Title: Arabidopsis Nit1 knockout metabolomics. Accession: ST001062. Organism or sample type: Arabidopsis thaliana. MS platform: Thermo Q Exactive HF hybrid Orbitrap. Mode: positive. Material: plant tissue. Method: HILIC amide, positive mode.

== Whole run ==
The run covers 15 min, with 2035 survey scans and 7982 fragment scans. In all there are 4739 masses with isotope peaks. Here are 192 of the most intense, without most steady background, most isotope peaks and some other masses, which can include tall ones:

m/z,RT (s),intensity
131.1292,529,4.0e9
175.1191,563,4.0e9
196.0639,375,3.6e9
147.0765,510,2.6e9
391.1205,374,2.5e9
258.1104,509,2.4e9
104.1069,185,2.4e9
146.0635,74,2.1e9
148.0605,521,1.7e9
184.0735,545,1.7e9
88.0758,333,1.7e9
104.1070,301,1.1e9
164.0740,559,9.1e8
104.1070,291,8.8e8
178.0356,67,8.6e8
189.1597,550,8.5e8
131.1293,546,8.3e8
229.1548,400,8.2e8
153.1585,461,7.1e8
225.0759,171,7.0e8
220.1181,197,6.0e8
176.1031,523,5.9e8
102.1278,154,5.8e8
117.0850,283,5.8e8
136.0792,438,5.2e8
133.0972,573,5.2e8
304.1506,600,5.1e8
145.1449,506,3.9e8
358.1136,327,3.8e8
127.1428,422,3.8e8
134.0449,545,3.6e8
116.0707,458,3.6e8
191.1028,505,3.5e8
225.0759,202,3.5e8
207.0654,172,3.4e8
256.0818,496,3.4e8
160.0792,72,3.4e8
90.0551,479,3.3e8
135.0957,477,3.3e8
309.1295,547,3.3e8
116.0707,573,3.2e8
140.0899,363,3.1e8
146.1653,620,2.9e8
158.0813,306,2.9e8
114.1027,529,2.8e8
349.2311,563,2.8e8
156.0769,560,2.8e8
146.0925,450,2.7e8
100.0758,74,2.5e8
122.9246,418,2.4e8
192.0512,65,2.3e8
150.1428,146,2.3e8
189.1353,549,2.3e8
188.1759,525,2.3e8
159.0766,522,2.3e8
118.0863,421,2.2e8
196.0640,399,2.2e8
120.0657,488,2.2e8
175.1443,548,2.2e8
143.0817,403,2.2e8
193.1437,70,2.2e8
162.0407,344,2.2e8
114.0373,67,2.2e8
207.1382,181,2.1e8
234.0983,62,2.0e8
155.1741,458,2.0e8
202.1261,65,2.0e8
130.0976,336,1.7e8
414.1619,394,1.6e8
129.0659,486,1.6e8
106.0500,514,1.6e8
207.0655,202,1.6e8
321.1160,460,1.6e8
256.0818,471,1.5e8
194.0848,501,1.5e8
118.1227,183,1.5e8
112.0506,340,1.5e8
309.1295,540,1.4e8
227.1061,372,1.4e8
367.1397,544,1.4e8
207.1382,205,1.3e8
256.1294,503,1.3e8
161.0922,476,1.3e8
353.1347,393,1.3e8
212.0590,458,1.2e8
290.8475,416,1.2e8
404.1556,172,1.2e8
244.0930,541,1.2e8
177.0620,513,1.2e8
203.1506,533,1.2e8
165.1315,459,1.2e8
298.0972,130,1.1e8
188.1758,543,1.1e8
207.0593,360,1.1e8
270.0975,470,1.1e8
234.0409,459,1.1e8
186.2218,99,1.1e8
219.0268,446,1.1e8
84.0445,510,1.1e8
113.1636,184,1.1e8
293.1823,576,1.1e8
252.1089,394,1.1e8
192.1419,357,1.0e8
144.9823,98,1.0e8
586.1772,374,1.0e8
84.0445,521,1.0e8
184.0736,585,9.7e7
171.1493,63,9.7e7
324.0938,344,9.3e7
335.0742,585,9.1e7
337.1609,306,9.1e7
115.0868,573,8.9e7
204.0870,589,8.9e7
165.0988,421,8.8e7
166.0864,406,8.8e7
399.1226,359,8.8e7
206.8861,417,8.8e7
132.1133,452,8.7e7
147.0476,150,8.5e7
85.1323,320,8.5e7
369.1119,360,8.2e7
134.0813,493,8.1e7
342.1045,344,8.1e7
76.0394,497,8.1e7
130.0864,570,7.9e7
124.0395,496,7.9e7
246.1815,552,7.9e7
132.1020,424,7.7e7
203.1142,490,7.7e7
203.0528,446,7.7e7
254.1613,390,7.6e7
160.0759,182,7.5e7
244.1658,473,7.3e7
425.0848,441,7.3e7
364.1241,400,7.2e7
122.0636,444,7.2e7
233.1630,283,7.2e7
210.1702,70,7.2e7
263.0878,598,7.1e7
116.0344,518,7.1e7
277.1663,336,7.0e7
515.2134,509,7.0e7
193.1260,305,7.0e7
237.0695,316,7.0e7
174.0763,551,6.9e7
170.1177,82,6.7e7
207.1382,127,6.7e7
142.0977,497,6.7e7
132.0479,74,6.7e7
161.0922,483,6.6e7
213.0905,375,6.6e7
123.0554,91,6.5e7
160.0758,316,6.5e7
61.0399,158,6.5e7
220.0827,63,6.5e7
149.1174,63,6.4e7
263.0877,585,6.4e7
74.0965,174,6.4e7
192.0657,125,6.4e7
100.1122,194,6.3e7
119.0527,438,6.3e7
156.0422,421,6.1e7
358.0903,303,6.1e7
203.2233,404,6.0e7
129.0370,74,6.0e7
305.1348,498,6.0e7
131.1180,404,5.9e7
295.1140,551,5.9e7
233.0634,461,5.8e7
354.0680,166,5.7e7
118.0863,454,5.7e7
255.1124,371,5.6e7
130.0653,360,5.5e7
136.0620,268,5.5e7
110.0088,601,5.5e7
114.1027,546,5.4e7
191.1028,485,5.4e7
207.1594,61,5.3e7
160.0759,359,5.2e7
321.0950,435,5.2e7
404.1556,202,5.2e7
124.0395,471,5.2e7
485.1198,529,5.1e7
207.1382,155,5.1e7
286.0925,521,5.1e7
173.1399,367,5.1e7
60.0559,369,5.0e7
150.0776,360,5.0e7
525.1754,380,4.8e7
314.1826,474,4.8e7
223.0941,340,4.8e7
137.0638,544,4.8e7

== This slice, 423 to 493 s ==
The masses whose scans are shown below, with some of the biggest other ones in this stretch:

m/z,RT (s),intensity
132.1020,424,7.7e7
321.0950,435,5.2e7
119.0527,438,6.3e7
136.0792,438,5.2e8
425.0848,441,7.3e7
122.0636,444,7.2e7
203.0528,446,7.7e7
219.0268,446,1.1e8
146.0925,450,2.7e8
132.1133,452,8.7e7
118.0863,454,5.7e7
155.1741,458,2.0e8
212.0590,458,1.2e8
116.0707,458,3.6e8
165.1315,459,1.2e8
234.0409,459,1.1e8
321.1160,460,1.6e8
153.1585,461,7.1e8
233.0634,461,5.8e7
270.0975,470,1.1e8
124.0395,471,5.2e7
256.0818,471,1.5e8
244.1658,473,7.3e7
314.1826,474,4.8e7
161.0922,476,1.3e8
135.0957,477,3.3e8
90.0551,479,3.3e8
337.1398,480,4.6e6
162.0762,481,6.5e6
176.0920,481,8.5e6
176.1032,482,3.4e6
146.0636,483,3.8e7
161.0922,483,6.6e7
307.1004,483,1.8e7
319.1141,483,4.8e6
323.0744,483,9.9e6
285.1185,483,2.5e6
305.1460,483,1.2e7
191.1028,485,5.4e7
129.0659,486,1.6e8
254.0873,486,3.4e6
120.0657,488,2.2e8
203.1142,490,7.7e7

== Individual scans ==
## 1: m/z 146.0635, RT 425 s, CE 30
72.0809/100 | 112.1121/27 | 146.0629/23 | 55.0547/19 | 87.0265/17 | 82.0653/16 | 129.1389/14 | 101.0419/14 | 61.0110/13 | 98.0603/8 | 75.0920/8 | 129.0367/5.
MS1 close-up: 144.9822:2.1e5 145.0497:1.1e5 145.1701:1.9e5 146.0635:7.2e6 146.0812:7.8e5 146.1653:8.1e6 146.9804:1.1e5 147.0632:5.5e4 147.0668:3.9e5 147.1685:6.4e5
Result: Peaks explained: 87.0265 C4H7S+, 82.0653 C5H8N+, 72.0809 C4H10N+, 55.0547 C4H7+. Tentatively 5-methylsulfinylpentyl nitrile, C[S+]([O-])CCCCC#N or a related isomer (C6H11NOS, [M+H]+). Likely class: Sulfoxides. The spectrum may be mixed.
Structure candidates for C6H11NOS [M+H]+, most likely first: 5-methylsulfinylpentyl nitrile, C[S+]([O-])CCCCC#N: 0.38; not listed: 0.62

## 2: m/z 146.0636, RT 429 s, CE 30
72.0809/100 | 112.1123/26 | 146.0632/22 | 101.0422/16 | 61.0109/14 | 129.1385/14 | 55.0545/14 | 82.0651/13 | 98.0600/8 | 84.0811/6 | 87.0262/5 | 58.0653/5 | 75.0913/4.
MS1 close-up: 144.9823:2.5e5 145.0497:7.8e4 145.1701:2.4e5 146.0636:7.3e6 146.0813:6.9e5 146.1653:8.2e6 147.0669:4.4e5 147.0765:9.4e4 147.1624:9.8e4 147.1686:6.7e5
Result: C6H12NOS+; most likely C6H11NOS as [M+H]+. No structure assigned. The spectrum may be mixed.
Structure candidates for C6H11NOS [M+H]+, most likely first: 2-propan-2-yl-1,3-thiazolidin-4-one, CC(C)C1NC(=O)CS1: 0.07; 6,6-dimethylthiomorpholin-3-one, CC1(C)CNC(=O)CS1: 0.05; 2-propyl-1,3-thiazolidin-4-one, CCCC1NC(=O)CS1: 0.04; not listed: 0.84

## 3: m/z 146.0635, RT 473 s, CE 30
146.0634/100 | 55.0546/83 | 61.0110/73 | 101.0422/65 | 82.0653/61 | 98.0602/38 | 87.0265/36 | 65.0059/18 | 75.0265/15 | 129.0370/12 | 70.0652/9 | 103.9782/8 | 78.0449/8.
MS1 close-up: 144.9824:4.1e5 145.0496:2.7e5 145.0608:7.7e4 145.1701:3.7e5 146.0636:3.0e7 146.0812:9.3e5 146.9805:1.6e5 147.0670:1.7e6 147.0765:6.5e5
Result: The ion is C6H12NOS+. Likely class: Sulfoxides.

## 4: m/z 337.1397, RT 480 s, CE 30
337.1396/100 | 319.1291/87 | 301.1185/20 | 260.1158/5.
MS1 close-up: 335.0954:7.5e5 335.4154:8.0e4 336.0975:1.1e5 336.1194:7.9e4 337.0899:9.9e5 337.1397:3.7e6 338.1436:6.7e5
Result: C16H21N2O6+; most likely C16H20N2O6 as [M+H]+. No structure assigned.

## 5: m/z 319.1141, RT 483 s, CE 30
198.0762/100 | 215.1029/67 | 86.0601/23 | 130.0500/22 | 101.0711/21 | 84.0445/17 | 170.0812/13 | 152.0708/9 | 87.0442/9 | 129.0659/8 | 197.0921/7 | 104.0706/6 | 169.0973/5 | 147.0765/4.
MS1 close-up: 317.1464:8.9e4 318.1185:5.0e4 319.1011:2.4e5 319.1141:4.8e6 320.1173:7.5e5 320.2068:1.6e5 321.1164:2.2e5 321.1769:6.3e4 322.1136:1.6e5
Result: C12H19N2O8+; most likely C12H18N2O8 as [M+H]+. No structure assigned. Likely class: Carboxylic acids and derivatives.
Structure candidates for C12H18N2O8 [M+H]+, most likely first: NC(=O)CCC(NC(=O)CCCOC(=O)CC(=O)O)C(=O)O (in silico): 0.11; not listed: 0.89

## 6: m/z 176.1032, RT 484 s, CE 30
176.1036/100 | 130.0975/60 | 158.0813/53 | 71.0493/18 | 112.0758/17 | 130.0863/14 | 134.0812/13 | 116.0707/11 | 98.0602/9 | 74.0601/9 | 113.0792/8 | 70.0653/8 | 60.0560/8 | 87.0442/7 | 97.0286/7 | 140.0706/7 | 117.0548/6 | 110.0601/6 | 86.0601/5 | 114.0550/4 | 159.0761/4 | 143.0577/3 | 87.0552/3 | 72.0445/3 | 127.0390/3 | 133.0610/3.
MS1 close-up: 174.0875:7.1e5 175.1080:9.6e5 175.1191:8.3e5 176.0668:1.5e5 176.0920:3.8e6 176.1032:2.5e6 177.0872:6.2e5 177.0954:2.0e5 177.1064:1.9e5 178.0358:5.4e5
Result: Peaks explained: 134.0812 C5H12NO3+, 130.0975 C5H12N3O+, 116.0707 C5H10NO2+, 71.0493 C4H7O+. C6H14N3O3+; most likely C6H13N3O3 as [M+H]+. No structure assigned.
Structure candidates for C6H13N3O3 [M+H]+, most likely first: 5-Guanidino-2-hydroxypentanoic acid, N=C(N)NCCCC(O)C(=O)O: 0.20; not listed: 0.80

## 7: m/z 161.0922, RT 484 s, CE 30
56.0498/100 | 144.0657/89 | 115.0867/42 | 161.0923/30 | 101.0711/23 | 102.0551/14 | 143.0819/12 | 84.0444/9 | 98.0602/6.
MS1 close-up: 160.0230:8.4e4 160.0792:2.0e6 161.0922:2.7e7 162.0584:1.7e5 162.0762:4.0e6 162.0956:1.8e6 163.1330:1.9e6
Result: Neutral losses: NH3 to 144.0657, H2O to 143.0819, CH2O2 to 115.0867, C2H4O2 to 101.0711. [M+H]+ of C6H12N2O3; best candidate, uncertain: 4-Acetamido-2-aminobutanoic acid, CC(=O)NCCC(N)C(=O)O.
Structure candidates for C6H12N2O3 [M+H]+, most likely first: 4-Acetamido-2-aminobutanoic acid, CC(=O)NCCC(N)C(=O)O: 0.64; 2-acetamido-4-aminobutanoic acid, CC(=O)NC(CCN)C(=O)O: 0.08; not listed: 0.28

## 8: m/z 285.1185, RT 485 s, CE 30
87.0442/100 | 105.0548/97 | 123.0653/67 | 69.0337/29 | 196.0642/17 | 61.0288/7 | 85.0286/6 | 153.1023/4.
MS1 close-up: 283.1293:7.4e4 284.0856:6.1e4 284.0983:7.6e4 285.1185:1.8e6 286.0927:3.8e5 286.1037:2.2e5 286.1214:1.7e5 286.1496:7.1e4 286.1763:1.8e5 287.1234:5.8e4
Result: C10H21O9+; most likely C10H20O9 as [M+H]+. No structure assigned.
Structure candidates for C10H20O9 [M+H]+, most likely first: 1-o-beta-d-mannopyranosyl-d-erythritol, OCC(O)C(O)COC1OC(CO)C(O)C(O)C1O: 0.18; OCC(O)C(CO)OC1OC(CO)C(O)C(O)C1O: 0.07; OCC1OC(OCC(O)(CO)CO)C(O)C(O)C1O: 0.05; not listed: 0.70

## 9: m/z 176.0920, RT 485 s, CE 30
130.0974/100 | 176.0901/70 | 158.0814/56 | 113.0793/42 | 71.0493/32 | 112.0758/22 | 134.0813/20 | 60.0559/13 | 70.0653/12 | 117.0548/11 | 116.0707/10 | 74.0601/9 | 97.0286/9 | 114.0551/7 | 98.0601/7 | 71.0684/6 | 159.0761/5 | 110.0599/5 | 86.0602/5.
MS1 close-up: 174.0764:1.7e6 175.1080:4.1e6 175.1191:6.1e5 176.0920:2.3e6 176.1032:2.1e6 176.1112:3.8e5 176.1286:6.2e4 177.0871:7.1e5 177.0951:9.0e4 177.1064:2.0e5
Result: Neutral losses: H2O to 158.0814. The ion is C7H14NO4+. The spectrum may be mixed.

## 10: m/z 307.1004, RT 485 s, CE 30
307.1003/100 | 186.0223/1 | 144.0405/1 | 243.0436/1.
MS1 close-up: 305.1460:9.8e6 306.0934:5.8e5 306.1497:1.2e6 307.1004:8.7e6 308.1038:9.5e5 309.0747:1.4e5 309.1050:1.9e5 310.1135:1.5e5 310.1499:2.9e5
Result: Comes out with scan 8, and the two masses fit one molecule, C10H20O9, as [M+H]+ there and [M+Na]+ here. The ion is then C10H20NaO9+.

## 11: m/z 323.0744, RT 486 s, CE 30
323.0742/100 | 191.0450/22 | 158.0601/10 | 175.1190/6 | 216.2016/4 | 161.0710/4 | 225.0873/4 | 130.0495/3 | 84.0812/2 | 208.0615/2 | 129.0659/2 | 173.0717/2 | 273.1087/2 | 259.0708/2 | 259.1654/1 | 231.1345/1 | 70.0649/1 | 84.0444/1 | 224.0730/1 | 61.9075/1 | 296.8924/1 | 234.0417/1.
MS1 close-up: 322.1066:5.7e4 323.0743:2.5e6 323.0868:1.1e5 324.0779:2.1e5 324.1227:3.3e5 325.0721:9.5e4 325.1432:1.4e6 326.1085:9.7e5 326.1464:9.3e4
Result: Comes out with scan 8, and together they fit one molecule, C10H20O9, as [M+H]+ there and [M+K]+ here. That would make the ion C10H20KO9+.

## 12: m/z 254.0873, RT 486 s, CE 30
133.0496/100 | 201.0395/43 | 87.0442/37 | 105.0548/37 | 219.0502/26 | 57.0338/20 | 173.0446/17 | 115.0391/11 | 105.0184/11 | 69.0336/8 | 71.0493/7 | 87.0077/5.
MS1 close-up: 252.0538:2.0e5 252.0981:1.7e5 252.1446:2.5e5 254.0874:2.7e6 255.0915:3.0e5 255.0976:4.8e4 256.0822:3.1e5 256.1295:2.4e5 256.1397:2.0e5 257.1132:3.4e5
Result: Assigned product ions: 201.0395 C8H9O6+, 133.0496 C5H9O4+. C8H16NO8+; most likely C8H12O8 as [M+NH4]+. No structure assigned.

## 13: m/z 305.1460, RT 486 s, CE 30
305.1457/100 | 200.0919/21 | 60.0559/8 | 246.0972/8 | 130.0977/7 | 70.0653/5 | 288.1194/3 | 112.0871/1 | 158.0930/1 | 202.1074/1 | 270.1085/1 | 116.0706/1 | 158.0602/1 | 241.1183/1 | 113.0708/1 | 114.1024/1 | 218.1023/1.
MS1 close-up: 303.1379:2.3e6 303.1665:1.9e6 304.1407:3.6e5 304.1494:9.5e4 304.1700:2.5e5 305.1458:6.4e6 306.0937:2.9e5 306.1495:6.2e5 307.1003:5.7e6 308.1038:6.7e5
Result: Neutral losses: NH3 to 288.1194. Fragment formulas: 288.1194 C11H18N3O6+, 246.0972 C10H16NO6+, 200.0919 C9H14NO4+, 130.0977 C5H12N3O+, 112.0871 C5H10N3+, 70.0653 C4H8N+. [M+H]+ of C11H20N4O6; best candidate, uncertain: Nopaline, N=C(N)NCCCC(NC(CCC(=O)O)C(=O)O)C(=O)O.
Structure candidates for C11H20N4O6 [M+H]+, most likely first: Nopaline, N=C(N)NCCCC(NC(CCC(=O)O)C(=O)O)C(=O)O: 0.62; NNC=NCCCC(NC(CCC(=O)O)C(=O)O)C(=O)O: 0.04; not listed: 0.34

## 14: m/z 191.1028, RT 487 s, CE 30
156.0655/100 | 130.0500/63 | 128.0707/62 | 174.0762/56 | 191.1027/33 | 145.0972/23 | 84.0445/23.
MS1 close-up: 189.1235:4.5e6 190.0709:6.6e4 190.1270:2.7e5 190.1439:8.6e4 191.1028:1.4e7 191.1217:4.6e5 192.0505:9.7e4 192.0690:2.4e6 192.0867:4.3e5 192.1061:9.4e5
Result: Neutral losses: NH3 to 174.0762, H2O + NH3 to 156.0655, CH2O2 to 145.0972. [M+H]+ of C7H14N2O4; best candidate, uncertain: 5-amino-2-(2-hydroxyethylamino)-5-oxopentanoic acid, NC(=O)CCC(NCCO)C(=O)O.
Structure candidates for C7H14N2O4 [M+H]+, most likely first: 5-amino-2-(2-hydroxyethylamino)-5-oxopentanoic acid, NC(=O)CCC(NCCO)C(=O)O: 0.56; not listed: 0.44

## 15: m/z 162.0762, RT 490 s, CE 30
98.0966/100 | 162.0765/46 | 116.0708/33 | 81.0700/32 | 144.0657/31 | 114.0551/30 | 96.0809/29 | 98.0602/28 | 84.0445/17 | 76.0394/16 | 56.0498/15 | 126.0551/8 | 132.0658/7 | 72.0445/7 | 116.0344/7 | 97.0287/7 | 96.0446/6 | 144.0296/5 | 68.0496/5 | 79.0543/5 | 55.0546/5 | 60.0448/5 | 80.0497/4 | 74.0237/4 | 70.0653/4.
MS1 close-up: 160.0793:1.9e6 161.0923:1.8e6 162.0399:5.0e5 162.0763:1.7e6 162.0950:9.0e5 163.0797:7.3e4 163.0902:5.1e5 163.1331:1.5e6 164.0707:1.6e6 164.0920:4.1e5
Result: Neutral losses: H2O to 144.0657, CH2O2 to 116.0708, CH2O2 + H2O to 98.0602. Fragments: 144.0657 C6H10NO3+, 116.0708 C5H10NO2+, 114.0551 C5H8NO2+, 98.0602 C5H8NO+, 84.0445 C4H6NO+, 76.0394 C2H6NO2+. The ion is C6H12NO4+.

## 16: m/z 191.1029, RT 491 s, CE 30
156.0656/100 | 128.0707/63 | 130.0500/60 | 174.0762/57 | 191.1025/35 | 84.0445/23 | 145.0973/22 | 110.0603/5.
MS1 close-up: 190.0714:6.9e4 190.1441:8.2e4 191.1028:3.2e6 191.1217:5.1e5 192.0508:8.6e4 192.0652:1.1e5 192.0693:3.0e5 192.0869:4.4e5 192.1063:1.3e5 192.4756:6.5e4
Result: Neutral losses: NH3 to 174.0762, H2O + NH3 to 156.0656, CH2O2 to 145.0973. [M+H]+ of C7H14N2O4; best candidate, uncertain: 5-amino-2-(2-hydroxyethylamino)-5-oxopentanoic acid, NC(=O)CCC(NCCO)C(=O)O. Likely class: Carboxylic acids and derivatives.
Structure candidates for C7H14N2O4 [M+H]+, most likely first: 5-amino-2-(2-hydroxyethylamino)-5-oxopentanoic acid, NC(=O)CCC(NCCO)C(=O)O: 0.56; not listed: 0.44

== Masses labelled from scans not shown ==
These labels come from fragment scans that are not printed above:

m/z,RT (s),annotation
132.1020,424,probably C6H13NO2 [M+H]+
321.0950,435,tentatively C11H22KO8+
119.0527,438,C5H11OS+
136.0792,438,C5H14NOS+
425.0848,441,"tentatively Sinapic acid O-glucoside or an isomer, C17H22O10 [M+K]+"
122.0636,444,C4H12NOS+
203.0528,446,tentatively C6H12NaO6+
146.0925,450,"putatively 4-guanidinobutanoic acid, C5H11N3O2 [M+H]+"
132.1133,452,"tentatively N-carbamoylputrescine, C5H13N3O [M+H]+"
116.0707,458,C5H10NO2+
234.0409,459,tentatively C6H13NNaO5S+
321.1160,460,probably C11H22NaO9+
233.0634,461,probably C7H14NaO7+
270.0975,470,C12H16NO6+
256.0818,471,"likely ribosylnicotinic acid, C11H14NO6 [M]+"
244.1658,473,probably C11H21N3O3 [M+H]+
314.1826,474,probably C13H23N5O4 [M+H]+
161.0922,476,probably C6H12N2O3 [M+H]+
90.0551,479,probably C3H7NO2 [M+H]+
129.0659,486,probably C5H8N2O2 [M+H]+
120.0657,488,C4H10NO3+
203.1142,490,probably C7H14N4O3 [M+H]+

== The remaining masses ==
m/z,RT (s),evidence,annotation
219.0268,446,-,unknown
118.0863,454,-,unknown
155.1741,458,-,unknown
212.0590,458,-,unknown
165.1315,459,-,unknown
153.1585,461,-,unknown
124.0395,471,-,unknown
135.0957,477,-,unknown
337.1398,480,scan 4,probably C16H20N2O6 [M+H]+
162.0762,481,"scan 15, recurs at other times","C6H12NO4+ (perhaps background, or a peak's tail)"
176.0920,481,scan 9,probably C7H14NO4+ (the spectrum may be mixed)
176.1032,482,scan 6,probably C6H13N3O3 [M+H]+
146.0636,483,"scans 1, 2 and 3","tentatively 5-methylsulfinylpentyl nitrile or an isomer, C6H11NOS [M+H]+ (the spectrum may be mixed)"
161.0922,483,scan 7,"tentatively 4-Acetamido-2-aminobutanoic acid, C6H12N2O3 [M+H]+"
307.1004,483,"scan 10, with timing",probably [M+Na]+ of the molecule that gives 285.1185 (C10H20O9)
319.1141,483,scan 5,probably C12H18N2O8 [M+H]+
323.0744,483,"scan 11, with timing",probably [M+K]+ of the molecule that gives 285.1185 (C10H20O9)
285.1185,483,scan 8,probably C10H20O9 [M+H]+
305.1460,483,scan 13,"tentatively Nopaline, C11H20N4O6 [M+H]+"
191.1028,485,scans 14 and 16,"tentatively 5-amino-2-(2-hydroxyethylamino)-5-oxopentanoic acid, C7H14N2O4 [M+H]+"
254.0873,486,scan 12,probably C8H12O8 [M+NH4]+

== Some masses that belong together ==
- At 483 s, 3 masses probably come from one molecule, C10H20O9: 285.1185 [M+H]+, 307.1004 [M+Na]+ and 323.0744 [M+K]+.